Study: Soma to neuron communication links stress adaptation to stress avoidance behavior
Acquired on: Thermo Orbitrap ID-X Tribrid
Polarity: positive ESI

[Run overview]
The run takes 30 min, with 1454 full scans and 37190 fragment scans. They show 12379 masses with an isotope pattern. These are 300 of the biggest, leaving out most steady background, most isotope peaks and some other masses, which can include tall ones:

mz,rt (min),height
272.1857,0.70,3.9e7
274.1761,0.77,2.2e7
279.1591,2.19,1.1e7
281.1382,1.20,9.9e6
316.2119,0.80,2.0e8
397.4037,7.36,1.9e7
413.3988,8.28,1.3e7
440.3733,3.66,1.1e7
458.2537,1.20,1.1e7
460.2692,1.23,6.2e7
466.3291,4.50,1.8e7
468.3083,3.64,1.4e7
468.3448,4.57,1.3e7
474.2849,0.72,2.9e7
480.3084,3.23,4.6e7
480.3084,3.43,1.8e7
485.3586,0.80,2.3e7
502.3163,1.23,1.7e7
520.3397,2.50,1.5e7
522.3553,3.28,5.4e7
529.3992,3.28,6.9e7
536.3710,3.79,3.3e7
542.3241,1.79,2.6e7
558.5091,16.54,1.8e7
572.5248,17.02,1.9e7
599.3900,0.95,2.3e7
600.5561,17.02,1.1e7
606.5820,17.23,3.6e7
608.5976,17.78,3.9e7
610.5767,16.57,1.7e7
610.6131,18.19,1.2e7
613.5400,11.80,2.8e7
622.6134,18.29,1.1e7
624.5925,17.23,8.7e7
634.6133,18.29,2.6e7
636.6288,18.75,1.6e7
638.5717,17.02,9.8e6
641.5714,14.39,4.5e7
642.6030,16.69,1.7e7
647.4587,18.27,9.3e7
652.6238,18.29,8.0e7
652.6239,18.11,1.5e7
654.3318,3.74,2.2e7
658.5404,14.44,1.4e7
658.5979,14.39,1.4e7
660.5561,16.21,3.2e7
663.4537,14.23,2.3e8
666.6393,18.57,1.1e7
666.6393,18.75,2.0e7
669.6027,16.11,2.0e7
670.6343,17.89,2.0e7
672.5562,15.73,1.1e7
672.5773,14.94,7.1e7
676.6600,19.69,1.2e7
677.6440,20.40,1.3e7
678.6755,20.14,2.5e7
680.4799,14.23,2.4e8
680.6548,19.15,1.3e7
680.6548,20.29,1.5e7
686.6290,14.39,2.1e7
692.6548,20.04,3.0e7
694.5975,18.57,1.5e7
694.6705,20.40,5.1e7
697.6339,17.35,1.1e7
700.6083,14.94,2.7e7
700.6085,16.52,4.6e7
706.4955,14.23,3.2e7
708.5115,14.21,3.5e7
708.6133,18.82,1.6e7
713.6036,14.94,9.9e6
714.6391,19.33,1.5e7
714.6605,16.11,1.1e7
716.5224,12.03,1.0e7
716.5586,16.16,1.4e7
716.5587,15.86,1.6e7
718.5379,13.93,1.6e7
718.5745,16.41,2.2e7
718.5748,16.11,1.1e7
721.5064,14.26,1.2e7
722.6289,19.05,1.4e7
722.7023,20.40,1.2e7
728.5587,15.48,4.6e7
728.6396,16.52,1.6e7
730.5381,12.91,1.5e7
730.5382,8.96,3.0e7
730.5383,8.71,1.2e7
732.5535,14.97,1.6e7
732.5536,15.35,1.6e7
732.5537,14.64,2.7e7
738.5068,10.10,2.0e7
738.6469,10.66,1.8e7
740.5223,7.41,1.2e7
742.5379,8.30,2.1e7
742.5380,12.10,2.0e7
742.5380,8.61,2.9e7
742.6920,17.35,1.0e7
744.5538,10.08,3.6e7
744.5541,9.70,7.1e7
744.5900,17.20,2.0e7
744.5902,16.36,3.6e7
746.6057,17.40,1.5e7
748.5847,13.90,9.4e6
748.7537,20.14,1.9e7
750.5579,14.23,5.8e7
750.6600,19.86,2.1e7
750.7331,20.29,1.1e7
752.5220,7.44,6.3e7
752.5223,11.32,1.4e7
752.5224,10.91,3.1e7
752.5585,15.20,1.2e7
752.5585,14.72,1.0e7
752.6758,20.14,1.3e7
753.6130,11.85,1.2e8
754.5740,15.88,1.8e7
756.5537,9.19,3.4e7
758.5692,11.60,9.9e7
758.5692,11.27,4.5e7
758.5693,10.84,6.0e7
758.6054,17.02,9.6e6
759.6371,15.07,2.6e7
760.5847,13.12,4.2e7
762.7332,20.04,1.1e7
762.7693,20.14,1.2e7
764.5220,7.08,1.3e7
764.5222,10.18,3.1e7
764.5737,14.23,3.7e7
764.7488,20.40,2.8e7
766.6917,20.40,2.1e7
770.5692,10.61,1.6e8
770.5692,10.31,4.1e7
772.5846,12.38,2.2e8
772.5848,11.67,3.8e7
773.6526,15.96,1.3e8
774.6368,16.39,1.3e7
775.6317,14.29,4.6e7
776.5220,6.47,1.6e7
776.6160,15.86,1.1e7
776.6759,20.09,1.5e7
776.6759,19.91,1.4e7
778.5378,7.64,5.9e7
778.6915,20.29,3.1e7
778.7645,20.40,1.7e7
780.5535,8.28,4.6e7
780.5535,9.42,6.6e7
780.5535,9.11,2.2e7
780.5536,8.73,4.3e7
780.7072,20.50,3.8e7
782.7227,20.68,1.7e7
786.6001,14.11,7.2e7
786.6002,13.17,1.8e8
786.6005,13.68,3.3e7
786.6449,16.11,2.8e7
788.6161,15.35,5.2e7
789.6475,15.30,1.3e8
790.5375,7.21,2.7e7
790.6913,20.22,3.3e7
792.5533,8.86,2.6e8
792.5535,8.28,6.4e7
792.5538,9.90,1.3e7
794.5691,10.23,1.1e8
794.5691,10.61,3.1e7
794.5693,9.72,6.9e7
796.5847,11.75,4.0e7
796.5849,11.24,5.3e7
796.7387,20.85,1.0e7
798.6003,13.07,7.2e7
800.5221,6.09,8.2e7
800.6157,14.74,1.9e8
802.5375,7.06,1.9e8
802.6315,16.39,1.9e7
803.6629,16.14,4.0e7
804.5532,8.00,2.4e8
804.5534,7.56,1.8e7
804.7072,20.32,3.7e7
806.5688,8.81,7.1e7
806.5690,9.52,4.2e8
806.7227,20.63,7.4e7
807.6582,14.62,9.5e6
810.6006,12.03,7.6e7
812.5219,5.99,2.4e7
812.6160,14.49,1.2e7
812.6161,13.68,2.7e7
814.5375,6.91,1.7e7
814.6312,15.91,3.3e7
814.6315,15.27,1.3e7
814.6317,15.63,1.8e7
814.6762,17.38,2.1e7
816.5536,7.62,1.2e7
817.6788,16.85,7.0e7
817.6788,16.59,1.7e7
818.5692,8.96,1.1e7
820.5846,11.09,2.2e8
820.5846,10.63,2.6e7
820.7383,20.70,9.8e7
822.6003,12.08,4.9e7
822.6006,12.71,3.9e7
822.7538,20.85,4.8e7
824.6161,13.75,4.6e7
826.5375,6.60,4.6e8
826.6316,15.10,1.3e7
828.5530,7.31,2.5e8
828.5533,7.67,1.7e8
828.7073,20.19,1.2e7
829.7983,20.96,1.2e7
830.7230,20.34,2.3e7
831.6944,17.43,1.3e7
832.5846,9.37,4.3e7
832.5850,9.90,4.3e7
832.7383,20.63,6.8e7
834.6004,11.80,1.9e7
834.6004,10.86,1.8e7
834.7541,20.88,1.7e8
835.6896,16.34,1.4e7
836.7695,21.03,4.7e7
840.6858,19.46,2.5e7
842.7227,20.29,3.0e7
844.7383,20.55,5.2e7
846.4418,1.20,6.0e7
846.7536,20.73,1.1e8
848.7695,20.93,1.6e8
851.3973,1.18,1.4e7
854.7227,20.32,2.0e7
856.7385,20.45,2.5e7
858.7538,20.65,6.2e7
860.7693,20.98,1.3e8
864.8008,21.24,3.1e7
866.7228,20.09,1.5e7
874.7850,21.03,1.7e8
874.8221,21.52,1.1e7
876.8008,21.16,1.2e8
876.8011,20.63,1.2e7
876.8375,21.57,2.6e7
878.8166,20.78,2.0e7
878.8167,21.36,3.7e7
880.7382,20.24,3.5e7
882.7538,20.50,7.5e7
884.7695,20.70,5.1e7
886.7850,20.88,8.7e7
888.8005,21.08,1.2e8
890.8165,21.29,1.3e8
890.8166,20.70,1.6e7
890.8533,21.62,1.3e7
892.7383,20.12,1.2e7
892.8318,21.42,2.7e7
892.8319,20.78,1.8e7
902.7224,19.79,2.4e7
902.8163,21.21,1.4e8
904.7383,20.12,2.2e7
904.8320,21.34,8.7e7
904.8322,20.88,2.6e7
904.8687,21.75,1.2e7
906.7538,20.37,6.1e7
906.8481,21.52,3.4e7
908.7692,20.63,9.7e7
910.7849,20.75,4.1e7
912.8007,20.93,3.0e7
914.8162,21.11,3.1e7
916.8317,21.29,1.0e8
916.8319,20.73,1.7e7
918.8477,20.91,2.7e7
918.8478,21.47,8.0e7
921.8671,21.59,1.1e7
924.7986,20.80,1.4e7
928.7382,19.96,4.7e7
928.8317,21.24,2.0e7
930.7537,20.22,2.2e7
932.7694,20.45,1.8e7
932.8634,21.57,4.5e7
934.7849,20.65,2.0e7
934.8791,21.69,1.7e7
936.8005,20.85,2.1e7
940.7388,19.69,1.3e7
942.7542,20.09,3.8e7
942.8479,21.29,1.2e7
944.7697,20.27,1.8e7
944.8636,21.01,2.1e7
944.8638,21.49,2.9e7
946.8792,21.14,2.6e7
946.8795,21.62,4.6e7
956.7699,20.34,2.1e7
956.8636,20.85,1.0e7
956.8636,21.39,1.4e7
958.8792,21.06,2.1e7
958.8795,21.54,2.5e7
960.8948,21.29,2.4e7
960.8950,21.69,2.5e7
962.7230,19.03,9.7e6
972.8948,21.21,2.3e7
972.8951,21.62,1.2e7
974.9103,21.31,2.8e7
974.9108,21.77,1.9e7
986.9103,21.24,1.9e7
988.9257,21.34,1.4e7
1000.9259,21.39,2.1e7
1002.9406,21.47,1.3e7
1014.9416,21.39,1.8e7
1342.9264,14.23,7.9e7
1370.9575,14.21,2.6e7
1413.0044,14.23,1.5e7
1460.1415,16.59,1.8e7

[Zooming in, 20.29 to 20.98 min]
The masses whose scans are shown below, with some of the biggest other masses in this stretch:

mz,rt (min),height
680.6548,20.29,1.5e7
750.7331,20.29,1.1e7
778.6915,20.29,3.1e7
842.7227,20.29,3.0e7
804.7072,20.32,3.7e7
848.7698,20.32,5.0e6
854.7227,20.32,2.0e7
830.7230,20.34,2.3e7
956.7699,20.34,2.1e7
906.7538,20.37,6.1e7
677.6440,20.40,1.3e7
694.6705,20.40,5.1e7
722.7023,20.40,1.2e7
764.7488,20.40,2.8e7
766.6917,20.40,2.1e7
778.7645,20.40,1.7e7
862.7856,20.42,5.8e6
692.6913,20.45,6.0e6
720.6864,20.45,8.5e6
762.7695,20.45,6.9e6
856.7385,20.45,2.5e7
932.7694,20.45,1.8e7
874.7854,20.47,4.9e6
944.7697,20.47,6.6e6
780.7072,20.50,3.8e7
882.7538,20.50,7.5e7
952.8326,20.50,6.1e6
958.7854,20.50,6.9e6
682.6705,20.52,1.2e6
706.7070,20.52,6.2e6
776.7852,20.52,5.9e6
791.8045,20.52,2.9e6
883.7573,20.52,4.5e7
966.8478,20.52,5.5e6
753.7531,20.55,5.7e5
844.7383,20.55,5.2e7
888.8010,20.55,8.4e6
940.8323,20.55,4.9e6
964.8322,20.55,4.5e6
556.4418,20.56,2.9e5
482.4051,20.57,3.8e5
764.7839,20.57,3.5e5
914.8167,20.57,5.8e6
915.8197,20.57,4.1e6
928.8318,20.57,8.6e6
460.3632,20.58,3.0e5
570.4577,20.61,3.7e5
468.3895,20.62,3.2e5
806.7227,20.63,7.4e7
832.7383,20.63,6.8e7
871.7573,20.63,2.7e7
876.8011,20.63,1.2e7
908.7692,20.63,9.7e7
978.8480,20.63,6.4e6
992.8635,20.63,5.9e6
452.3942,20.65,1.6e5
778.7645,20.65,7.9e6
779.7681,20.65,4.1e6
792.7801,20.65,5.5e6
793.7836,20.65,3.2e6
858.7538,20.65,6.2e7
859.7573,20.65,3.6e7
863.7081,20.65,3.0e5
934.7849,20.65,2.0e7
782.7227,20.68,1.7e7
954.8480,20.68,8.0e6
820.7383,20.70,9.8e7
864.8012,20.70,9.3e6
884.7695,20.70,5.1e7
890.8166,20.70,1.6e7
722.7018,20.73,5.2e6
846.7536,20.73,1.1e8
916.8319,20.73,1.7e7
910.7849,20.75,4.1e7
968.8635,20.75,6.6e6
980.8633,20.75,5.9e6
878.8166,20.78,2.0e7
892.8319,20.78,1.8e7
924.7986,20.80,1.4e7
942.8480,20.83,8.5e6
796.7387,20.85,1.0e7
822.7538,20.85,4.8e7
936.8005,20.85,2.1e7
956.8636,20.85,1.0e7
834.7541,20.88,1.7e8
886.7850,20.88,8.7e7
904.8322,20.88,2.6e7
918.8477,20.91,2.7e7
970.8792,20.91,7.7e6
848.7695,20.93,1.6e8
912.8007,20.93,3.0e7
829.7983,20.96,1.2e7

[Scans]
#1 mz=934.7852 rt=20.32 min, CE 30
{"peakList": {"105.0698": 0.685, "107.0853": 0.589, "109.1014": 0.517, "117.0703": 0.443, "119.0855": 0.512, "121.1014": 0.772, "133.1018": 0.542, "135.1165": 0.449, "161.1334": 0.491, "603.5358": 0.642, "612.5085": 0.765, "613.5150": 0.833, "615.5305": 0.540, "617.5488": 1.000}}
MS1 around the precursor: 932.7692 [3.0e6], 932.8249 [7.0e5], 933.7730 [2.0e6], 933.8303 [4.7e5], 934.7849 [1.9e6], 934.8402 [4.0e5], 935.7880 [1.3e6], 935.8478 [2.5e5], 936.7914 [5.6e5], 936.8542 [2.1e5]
Composition C60H104NO6+; not identified further. Confidence 0.97. Likely class: Glycerolipids.
Assigned peaks: 105.0698 C8H9+; 107.0853 C8H11+; 109.1014 C8H13+; 117.0703 C9H9+; 119.0855 C9H11+; 121.1014 C9H13+; 133.1018 C10H13+; 135.1165 C10H15+; 603.5358 C42H69NO+•; 612.5085 C40H68O4+•; 617.5488 C40H73O4+

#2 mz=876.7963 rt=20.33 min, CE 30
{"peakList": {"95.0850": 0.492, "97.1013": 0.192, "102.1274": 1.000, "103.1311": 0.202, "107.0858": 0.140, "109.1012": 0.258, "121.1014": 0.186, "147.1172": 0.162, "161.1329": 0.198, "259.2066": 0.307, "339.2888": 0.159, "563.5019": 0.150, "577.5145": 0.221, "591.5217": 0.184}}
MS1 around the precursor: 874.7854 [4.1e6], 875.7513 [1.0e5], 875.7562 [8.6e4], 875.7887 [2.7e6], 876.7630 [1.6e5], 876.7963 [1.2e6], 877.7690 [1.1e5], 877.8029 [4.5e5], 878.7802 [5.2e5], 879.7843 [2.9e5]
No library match. No formula scored well. Small ions: 121.1014 C9H13+, 109.1012 C8H13+, 107.0858 C8H11+, 102.1274 C6H16N+, 97.1013 C7H13+, 95.0850 C7H11+.

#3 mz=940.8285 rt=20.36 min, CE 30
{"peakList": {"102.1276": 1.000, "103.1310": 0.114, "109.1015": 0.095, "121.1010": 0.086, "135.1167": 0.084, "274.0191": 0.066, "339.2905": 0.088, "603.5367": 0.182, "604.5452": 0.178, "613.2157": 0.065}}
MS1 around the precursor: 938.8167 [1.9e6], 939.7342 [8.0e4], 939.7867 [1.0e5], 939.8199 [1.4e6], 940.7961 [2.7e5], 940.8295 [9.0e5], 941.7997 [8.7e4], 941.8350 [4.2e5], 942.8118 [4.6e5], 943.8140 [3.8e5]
Tentative composition C60H110NO6+. Confidence 0.72.
Assigned peaks: 109.1015 C8H13+; 121.1010 C9H13+; 135.1167 C10H15+

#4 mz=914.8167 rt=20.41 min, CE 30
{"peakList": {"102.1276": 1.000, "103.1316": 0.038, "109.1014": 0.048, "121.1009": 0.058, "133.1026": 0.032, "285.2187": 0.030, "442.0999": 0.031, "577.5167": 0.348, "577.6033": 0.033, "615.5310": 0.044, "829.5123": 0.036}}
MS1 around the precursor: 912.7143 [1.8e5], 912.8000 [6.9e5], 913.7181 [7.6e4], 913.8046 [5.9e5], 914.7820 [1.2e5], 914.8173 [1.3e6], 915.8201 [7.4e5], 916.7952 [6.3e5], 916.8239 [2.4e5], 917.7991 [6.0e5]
Composition C58H108NO6+; not identified further. Confidence 0.92. Likely class: Glycerolipids.
Assigned peaks: 109.1014 C8H13+; 121.1009 C9H13+; 577.5167 C37H69O4+

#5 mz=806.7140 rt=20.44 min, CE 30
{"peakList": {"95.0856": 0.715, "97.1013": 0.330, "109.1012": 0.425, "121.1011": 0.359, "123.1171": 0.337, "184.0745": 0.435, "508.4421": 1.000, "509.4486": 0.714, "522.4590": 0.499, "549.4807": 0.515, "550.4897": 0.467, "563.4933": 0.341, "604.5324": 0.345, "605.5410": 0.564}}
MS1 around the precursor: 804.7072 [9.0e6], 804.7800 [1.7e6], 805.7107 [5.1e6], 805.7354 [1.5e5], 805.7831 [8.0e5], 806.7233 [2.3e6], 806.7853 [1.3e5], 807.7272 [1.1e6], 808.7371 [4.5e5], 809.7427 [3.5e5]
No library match. No formula scored well. Small ions: 121.1011 C9H13+, 109.1012 C8H13+, 97.1013 C7H13+, 95.0856 C7H11+.

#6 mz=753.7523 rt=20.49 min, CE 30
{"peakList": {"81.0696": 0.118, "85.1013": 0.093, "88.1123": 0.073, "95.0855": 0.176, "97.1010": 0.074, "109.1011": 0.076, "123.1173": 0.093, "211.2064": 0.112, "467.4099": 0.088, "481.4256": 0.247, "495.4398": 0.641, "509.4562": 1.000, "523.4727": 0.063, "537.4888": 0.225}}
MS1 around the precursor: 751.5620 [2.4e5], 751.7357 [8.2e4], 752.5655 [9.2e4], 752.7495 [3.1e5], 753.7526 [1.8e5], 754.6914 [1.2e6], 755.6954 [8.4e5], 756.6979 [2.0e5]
Tentative composition C48H98NO4+. The selected precursor is its M+1 isotope peak.

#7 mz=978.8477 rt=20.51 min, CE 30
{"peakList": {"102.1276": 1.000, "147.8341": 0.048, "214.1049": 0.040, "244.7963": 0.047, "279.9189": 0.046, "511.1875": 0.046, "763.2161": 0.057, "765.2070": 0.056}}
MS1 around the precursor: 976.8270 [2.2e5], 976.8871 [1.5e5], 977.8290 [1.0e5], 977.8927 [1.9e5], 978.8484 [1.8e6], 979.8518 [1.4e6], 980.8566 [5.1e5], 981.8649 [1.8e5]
Tentative composition C63H112NO6+. Confidence 0.73.
Assigned peaks: 102.1276 C6H16N+

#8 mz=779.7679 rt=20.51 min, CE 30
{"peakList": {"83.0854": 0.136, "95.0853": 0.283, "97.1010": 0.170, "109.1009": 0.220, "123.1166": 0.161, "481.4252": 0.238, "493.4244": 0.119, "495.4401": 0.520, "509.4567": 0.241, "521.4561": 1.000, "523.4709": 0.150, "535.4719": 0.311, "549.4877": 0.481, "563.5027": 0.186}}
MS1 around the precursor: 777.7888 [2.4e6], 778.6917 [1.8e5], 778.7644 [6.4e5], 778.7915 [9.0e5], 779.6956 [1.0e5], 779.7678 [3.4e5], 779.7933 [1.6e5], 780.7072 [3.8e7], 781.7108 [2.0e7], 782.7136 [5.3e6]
Tentative composition C50H100NO4+. The selected precursor is its M+1 isotope peak. Confidence 0.74.

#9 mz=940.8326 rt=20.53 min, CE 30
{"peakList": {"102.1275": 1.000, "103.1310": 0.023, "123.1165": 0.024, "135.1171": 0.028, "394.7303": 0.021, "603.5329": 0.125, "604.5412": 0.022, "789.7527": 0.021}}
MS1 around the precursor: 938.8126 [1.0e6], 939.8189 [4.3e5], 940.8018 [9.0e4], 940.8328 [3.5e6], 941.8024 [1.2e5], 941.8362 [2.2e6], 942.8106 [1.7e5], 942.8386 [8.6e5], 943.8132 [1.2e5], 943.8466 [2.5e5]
Tentative composition C60H110NO6+. Confidence 0.72.
Assigned peaks: 603.5329 C39H71O4+

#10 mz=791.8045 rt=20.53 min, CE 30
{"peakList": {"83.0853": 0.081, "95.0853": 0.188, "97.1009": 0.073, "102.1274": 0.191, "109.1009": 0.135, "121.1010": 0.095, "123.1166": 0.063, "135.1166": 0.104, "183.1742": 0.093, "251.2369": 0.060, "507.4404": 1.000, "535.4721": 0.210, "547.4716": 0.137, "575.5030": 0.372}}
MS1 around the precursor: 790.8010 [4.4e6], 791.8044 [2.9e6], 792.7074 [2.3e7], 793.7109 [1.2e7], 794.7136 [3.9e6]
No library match. No formula scored well. Small ions: 135.1166 C10H15+, 123.1166 C9H15+, 121.1010 C9H13+, 109.1009 C8H13+, 102.1274 C6H16N+, 97.1009 C7H13+, 95.0853 C7H11+, 83.0853 C6H11+.

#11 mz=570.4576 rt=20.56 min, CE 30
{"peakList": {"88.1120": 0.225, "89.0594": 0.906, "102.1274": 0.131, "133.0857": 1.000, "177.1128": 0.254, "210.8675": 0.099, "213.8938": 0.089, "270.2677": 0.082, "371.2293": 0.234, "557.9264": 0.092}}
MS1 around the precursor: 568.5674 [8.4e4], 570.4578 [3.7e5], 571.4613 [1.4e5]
Composition C29H64NO9+; not identified further. Confidence 0.97. Likely class: Organooxygen compounds.
Assigned peaks: 89.0594 C4H9O2+; 133.0857 C6H13O3+; 177.1128 C8H17O4+

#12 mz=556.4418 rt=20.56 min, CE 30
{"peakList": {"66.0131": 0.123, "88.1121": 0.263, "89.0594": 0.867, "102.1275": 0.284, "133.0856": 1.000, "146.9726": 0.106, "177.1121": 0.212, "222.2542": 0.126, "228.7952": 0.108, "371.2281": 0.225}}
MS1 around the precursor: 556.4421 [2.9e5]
Composition C28H62NO9+; not identified further. Confidence 1.00. Likely class: Organooxygen compounds.
Assigned peaks: 89.0594 C4H9O2+; 133.0856 C6H13O3+; 177.1121 C8H17O4+

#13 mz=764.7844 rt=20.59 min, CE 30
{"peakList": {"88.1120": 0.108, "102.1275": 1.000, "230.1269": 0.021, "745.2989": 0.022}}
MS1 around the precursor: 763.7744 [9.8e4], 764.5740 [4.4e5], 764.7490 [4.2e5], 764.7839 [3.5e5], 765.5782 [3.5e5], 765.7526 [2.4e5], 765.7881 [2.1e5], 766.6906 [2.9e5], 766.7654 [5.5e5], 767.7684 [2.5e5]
Tentative composition C50H102NO3+. Confidence 0.62. The spectrum may be mixed.

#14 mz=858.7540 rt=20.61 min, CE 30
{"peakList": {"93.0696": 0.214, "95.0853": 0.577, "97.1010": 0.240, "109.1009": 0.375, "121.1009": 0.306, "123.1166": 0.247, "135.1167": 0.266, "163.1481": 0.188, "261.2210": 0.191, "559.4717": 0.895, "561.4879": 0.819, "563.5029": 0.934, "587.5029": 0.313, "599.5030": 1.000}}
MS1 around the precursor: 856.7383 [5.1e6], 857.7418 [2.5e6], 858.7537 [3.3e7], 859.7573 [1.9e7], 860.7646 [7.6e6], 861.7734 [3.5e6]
Level 3: TG 51:4 | C54H96O6 | [M+NH4]+.
Assigned peaks: 93.0696 C7H9+; 95.0853 C7H11+; 97.1010 C7H13+; 109.1009 C8H13+; 121.1009 C9H13+; 123.1166 C9H15+; 135.1167 C10H15+; 163.1481 C12H19+; 261.2210 C18H29O+; 559.4717 C36H63O4+; 561.4879 C36H65O4+; 563.5029 C36H67O4+; 587.5029 C38H67O4+; 599.5030 C39H67O4+

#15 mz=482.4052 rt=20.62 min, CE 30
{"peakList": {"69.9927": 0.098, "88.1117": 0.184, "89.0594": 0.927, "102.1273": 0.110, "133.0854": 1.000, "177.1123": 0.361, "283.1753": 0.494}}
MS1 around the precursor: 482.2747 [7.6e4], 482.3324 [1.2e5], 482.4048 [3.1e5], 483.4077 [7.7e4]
C25H56NO7+; most likely C25H52O7 as [M+NH4]+. No structure assigned. Confidence 0.93. Likely class: Organooxygen compounds.
Assigned peaks: 283.1753 C12H27O7+ (loss of C13H29N)
Structure candidates for C25H52O7 [M+NH4]+, most likely first: 0.28 CCCCCCCCCCCCCOCCOCCOCCOCCOCCOCCO; 0.06 CCCCCCCCCCCC(C)OCCOCCOCCOCCOCCOCCO (in silico); 0.66 not listed

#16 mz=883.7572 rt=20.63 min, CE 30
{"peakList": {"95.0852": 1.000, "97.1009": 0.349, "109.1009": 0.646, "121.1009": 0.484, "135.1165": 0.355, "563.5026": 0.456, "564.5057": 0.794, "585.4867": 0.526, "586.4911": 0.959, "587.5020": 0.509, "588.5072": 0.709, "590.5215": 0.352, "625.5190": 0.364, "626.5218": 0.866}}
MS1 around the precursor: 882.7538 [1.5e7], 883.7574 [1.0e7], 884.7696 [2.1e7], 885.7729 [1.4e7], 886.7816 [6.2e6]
Tentative composition C56H100NO6+.

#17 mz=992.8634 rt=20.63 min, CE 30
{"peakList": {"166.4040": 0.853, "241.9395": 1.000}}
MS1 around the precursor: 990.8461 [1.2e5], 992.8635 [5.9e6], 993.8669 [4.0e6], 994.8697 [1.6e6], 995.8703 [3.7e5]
Tentative composition C64H114NO6+. This scan alone may not settle the call. Some main peaks are unassigned, so the spectrum may be mixed.

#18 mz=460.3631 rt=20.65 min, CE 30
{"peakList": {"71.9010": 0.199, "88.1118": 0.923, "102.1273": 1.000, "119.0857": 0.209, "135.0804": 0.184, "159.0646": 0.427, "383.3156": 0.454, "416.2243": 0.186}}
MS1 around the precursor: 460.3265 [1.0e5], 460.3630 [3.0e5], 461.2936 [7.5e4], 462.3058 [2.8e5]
Composition C25H50NO6+; not identified further. Confidence 0.96.
Assigned peaks: 119.0857 C9H11+; 135.0804 C9H11O+; 159.0646 C7H11O4+; 383.3156 C23H43O4+ (loss of C2H7NO2)

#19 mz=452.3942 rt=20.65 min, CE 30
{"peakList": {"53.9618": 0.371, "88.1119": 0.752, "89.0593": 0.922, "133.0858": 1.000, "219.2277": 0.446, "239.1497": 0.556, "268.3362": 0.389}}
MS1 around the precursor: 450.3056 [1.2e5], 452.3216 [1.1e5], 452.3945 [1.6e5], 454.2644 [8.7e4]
Tentative composition C24H54NO6+. Confidence 0.80. Likely class: Organooxygen compounds.

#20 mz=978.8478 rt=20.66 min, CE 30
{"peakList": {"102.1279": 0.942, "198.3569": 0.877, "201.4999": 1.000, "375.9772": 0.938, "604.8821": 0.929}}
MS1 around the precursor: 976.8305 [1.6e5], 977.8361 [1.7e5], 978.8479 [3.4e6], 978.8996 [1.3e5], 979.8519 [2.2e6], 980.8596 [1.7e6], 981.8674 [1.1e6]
Tentative composition C63H112NO6+. Some main peaks are unassigned, so the spectrum may be mixed.

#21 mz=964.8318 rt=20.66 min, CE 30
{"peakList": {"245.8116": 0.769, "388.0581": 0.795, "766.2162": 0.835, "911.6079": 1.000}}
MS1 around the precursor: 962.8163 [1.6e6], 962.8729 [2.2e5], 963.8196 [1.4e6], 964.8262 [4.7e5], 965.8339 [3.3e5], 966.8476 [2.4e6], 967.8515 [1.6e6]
Tentative composition C62H110NO6+. Some main peaks are unassigned, so the spectrum may be mixed.

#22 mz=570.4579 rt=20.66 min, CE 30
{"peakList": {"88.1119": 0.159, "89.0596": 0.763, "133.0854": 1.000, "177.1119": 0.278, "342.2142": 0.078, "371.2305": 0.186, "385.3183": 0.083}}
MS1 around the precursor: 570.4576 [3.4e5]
C29H64NO9+; most likely C29H60O9 as [M+NH4]+. No structure assigned. Confidence 0.94. Likely class: Organooxygen compounds.
Assigned peaks: 89.0596 C4H9O2+; 133.0854 C6H13O3+; 177.1119 C8H17O4+
Structure candidates for C29H60O9 [M+NH4]+, most likely first: 0.26 CCCCCCCCCCCC(C)OCCOCCOCCOCCOCCOCCOCCOCCO; 0.14 CCCCCCCCCCCCCOCCOCCOCCOCCOCCOCCOCCOCCO; 0.04 CCCCCCCCCCC(CC)OCCOCCOCCOCCOCCOCCOCCOCCO (in silico); 0.03 CCCCCCC(CCCCCC)OCCOCCOCCOCCOCCOCCOCCOCCO (in silico); 0.53 not listed

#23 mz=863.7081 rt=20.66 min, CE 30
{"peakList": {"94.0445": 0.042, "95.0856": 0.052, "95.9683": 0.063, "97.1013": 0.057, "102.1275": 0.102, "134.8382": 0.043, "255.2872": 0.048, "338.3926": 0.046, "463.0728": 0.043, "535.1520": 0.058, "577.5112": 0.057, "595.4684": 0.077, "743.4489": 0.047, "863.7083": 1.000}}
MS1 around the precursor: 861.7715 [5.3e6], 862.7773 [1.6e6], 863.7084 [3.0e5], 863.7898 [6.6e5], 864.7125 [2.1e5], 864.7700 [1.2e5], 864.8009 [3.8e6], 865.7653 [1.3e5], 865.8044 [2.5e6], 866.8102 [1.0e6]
Appears at about the same time as scan 14, and the two masses fit one molecule, C54H96O6, as [M+NH4]+ there and [M+Na]+ here. So this ion is probably C54H96NaO6+.

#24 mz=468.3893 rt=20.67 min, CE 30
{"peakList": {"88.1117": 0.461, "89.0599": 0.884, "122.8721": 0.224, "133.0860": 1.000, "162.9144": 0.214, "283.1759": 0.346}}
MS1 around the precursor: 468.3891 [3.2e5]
Tentative composition C24H54NO7+. Confidence 0.77. Likely class: Organooxygen compounds.

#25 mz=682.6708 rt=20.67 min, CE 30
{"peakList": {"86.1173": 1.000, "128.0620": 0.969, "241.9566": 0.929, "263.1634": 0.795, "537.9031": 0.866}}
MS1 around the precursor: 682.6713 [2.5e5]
Tentative composition C43H88NO4+. This scan alone may not settle the call. Some main peaks are unassigned, so the spectrum may be mixed.

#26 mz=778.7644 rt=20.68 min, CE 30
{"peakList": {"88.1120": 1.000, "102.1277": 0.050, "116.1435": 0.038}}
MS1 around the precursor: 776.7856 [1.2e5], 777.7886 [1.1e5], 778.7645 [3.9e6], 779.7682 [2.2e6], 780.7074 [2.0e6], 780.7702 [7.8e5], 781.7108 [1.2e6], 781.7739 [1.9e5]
Tentative composition C50H100NO4+. This scan alone may not settle the call. Confidence 0.70.

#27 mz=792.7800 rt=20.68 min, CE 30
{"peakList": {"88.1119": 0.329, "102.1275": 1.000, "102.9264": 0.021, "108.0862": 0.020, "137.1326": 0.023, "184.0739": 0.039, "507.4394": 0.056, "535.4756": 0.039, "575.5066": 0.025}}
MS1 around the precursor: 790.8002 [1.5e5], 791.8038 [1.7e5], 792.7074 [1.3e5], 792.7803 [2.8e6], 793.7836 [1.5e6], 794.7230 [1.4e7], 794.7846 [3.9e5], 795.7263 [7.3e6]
Tentative composition C51H102NO4+. This scan alone may not settle the call. Confidence 0.69.

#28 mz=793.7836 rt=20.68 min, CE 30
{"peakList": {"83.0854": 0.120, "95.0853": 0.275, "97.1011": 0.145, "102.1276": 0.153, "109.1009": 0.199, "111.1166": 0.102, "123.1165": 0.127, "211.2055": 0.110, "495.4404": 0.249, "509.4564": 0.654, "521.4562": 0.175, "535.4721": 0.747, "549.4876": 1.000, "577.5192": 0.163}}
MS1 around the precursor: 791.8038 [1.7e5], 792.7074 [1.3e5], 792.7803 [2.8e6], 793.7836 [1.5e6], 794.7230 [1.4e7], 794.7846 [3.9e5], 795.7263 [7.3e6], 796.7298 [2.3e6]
Tentative composition C51H102NO4+. The selected precursor is its M+1 isotope peak. Confidence 0.80.

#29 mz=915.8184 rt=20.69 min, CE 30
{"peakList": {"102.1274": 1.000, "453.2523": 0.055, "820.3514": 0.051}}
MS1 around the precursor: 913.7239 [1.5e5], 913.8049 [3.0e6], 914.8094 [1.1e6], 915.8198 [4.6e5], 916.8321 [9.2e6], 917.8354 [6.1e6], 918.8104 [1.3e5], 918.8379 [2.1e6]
Tentative composition C58H108NO6+. Confidence 0.87. Likely class: Glycerolipids. The selected precursor is its M+1 isotope peak.

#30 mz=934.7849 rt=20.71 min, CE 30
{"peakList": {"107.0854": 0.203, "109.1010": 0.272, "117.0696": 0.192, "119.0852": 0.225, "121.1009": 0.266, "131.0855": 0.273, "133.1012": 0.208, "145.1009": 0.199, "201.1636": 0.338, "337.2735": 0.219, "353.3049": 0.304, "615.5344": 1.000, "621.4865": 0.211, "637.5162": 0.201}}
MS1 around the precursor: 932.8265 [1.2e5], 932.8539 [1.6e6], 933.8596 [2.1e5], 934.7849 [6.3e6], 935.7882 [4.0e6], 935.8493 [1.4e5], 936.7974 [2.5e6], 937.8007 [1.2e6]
Level 3: TG 57:8 | C60H100O6 | [M+NH4]+.
Assigned peaks: 107.0854 C8H11+; 109.1010 C8H13+; 117.0696 C9H9+; 119.0852 C9H11+; 121.1009 C9H13+; 131.0855 C10H11+; 133.1012 C10H13+; 145.1009 C11H13+; 201.1636 C15H21+; 337.2735 C21H37O3+; 353.3049 C22H41O3+; 615.5344 C40H71O4+; 621.4865 C41H65O4+; 637.5162 C42H69O4+

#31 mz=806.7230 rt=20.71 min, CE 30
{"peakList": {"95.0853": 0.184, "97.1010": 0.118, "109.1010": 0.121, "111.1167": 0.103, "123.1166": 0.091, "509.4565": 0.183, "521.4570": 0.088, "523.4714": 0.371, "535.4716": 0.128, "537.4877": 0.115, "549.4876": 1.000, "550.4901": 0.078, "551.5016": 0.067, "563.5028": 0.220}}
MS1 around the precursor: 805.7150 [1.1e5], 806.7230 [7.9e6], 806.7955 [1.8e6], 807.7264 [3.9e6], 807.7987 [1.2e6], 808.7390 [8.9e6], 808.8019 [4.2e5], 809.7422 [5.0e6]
C50H96NO6+; most likely C50H92O6 as [M+NH4]+. No structure assigned. Confidence 1.00. Likely class: Glycerolipids.
Assigned peaks: 95.0853 C7H11+; 97.1010 C7H13+; 109.1010 C8H13+; 111.1167 C8H15+; 123.1166 C9H15+; 509.4565 C32H61O4+; 521.4570 C33H61O4+; 523.4714 C33H63O4+; 535.4716 C34H63O4+; 537.4877 C34H65O4+; 549.4876 C35H65O4+; 551.5016 C35H67O4+; 563.5028 C36H67O4+

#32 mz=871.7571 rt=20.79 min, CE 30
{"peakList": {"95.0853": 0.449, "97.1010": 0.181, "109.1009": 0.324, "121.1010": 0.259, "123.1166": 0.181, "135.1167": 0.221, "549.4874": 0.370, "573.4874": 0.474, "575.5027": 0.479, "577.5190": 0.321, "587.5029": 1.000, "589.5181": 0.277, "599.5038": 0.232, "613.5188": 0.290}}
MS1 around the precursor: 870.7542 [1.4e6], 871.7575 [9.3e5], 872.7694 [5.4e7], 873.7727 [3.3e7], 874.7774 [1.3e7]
Tentative composition C55H100NO6+.

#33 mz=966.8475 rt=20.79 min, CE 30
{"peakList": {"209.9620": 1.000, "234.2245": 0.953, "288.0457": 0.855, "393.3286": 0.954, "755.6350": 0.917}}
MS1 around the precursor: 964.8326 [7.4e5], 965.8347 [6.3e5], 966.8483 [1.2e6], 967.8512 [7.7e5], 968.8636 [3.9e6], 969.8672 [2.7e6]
Tentative composition C62H112NO6+. This scan alone may not settle the call. Some main peaks are unassigned, so the spectrum may be mixed.

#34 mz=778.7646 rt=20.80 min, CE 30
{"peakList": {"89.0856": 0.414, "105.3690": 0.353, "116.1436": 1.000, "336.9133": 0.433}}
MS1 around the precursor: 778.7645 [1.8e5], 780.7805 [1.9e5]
Tentative composition C50H100NO4+. Some main peaks are unassigned, so the spectrum may be mixed.

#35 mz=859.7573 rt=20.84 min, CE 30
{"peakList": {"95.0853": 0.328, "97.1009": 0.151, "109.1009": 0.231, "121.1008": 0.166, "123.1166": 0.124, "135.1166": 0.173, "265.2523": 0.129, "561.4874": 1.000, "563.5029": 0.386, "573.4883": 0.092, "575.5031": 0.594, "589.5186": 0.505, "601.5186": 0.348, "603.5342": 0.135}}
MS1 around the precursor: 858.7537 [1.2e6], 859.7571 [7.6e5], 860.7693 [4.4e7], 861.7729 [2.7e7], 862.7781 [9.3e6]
Tentative composition C54H100NO6+.

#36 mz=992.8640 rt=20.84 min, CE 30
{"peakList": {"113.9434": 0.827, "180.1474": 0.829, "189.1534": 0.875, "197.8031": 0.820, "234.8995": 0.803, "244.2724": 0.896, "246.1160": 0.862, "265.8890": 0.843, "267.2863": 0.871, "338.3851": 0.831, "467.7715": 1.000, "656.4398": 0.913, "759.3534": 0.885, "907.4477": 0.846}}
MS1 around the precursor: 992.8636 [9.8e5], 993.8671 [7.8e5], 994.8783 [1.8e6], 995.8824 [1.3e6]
Tentative composition C64H114NO6+. Some main peaks are unassigned, so the spectrum may be mixed.

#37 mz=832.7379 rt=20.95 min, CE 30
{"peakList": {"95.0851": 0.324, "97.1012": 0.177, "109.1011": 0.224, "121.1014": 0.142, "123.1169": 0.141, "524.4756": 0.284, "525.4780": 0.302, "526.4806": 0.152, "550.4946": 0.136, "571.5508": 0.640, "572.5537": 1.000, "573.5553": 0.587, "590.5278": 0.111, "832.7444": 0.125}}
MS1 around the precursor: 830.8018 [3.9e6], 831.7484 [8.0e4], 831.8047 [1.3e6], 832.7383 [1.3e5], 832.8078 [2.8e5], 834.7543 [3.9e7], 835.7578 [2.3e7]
Composition C52H98NO6+; not identified further. The spectrum may be mixed.

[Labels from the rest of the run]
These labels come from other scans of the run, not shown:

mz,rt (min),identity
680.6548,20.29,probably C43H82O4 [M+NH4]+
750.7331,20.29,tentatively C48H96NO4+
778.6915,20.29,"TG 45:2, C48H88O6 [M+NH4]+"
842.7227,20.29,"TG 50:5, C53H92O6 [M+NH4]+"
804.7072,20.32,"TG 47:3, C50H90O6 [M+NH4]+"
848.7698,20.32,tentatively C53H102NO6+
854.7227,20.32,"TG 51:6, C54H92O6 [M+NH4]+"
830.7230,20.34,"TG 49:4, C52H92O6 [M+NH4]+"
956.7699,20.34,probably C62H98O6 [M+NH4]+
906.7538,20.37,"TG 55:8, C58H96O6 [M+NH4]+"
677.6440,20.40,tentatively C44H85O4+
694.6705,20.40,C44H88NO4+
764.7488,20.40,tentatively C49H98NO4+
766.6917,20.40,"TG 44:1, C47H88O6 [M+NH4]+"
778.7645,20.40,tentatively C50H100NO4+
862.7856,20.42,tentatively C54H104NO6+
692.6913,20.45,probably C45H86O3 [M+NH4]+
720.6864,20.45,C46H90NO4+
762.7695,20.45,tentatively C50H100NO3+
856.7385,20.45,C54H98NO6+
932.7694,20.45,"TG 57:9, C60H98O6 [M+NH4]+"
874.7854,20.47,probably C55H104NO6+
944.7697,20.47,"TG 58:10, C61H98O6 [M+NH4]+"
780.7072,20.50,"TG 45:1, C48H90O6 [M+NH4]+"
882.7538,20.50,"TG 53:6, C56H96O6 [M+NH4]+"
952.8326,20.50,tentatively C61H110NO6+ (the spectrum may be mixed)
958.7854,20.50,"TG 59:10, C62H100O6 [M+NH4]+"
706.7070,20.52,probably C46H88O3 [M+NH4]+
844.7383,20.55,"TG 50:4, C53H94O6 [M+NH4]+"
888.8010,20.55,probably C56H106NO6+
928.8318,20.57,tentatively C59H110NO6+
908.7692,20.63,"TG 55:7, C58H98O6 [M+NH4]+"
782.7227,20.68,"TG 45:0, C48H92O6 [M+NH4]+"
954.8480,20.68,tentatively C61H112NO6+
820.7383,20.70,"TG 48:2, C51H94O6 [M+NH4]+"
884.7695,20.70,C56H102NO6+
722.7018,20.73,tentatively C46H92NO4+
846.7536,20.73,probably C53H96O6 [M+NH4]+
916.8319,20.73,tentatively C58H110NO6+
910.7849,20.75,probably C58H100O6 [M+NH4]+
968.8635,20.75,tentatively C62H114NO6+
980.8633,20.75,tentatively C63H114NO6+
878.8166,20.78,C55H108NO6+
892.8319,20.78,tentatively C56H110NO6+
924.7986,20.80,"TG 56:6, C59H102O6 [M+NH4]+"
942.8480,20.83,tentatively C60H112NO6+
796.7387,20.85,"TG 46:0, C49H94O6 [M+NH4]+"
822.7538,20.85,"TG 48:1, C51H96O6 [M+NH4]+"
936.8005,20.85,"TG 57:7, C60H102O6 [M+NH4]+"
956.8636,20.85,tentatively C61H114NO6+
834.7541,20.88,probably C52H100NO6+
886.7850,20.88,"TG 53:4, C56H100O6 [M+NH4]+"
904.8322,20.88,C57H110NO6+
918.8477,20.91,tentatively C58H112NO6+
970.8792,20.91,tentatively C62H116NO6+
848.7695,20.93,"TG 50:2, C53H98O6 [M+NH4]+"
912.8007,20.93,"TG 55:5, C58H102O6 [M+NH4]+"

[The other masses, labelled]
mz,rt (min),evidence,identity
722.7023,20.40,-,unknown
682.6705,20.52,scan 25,tentatively C43H88NO4+ (the spectrum may be mixed)
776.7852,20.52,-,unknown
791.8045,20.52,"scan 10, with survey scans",probably an isotope peak of 790.8010
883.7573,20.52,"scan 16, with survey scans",probably an isotope peak of 882.7538
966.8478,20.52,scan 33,tentatively C62H112NO6+ (the spectrum may be mixed)
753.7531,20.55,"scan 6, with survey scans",probably an isotope peak of 752.7490
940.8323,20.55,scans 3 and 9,tentatively C60H110NO6+
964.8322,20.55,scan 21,tentatively C62H110NO6+ (the spectrum may be mixed)
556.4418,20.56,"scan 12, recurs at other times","C28H62NO9+ (perhaps background, or a peak's tail)"
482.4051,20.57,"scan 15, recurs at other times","probably C25H52O7 [M+NH4]+ (perhaps background, or a peak's tail)"
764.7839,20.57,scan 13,tentatively C50H102NO3+ (the spectrum may be mixed)
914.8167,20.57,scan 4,C58H108NO6+
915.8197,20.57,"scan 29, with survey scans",probably an isotope peak of 914.8167
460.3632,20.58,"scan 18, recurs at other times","C25H50NO6+ (perhaps background, or a peak's tail)"
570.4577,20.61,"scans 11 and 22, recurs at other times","probably C29H60O9 [M+NH4]+ (perhaps background, or a peak's tail)"
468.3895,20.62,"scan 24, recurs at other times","tentatively C24H54NO7+ (perhaps background, or a peak's tail)"
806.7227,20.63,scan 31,probably C50H92O6 [M+NH4]+
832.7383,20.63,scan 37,probably C52H98NO6+ (the spectrum may be mixed)
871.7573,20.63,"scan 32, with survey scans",probably an isotope peak of 870.7538
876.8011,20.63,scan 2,unknown
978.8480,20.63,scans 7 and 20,tentatively C63H112NO6+
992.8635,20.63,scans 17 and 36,tentatively C64H114NO6+ (the spectrum may be mixed)
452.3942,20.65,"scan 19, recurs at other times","tentatively C24H54NO6+ (perhaps background, or a peak's tail)"
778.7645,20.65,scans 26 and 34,tentatively C50H100NO4+
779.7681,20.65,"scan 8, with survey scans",probably an isotope peak of 778.7645
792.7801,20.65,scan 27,tentatively C51H102NO4+
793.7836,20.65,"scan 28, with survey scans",probably an isotope peak of 792.7801
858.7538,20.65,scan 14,"TG 51:4, C54H96O6 [M+NH4]+"
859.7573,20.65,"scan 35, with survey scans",probably an isotope peak of 858.7538
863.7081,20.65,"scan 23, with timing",probably [M+Na]+ of the molecule that gives 858.7538 (TG 51:4)
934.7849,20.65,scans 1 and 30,"TG 57:8, C60H100O6 [M+NH4]+"
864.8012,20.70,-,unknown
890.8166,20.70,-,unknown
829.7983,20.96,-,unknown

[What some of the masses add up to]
- At 20.65 min, 2 masses probably come from one molecule, TG 51:4 (C54H96O6): 858.7538 [M+NH4]+ and 863.7081 [M+Na]+.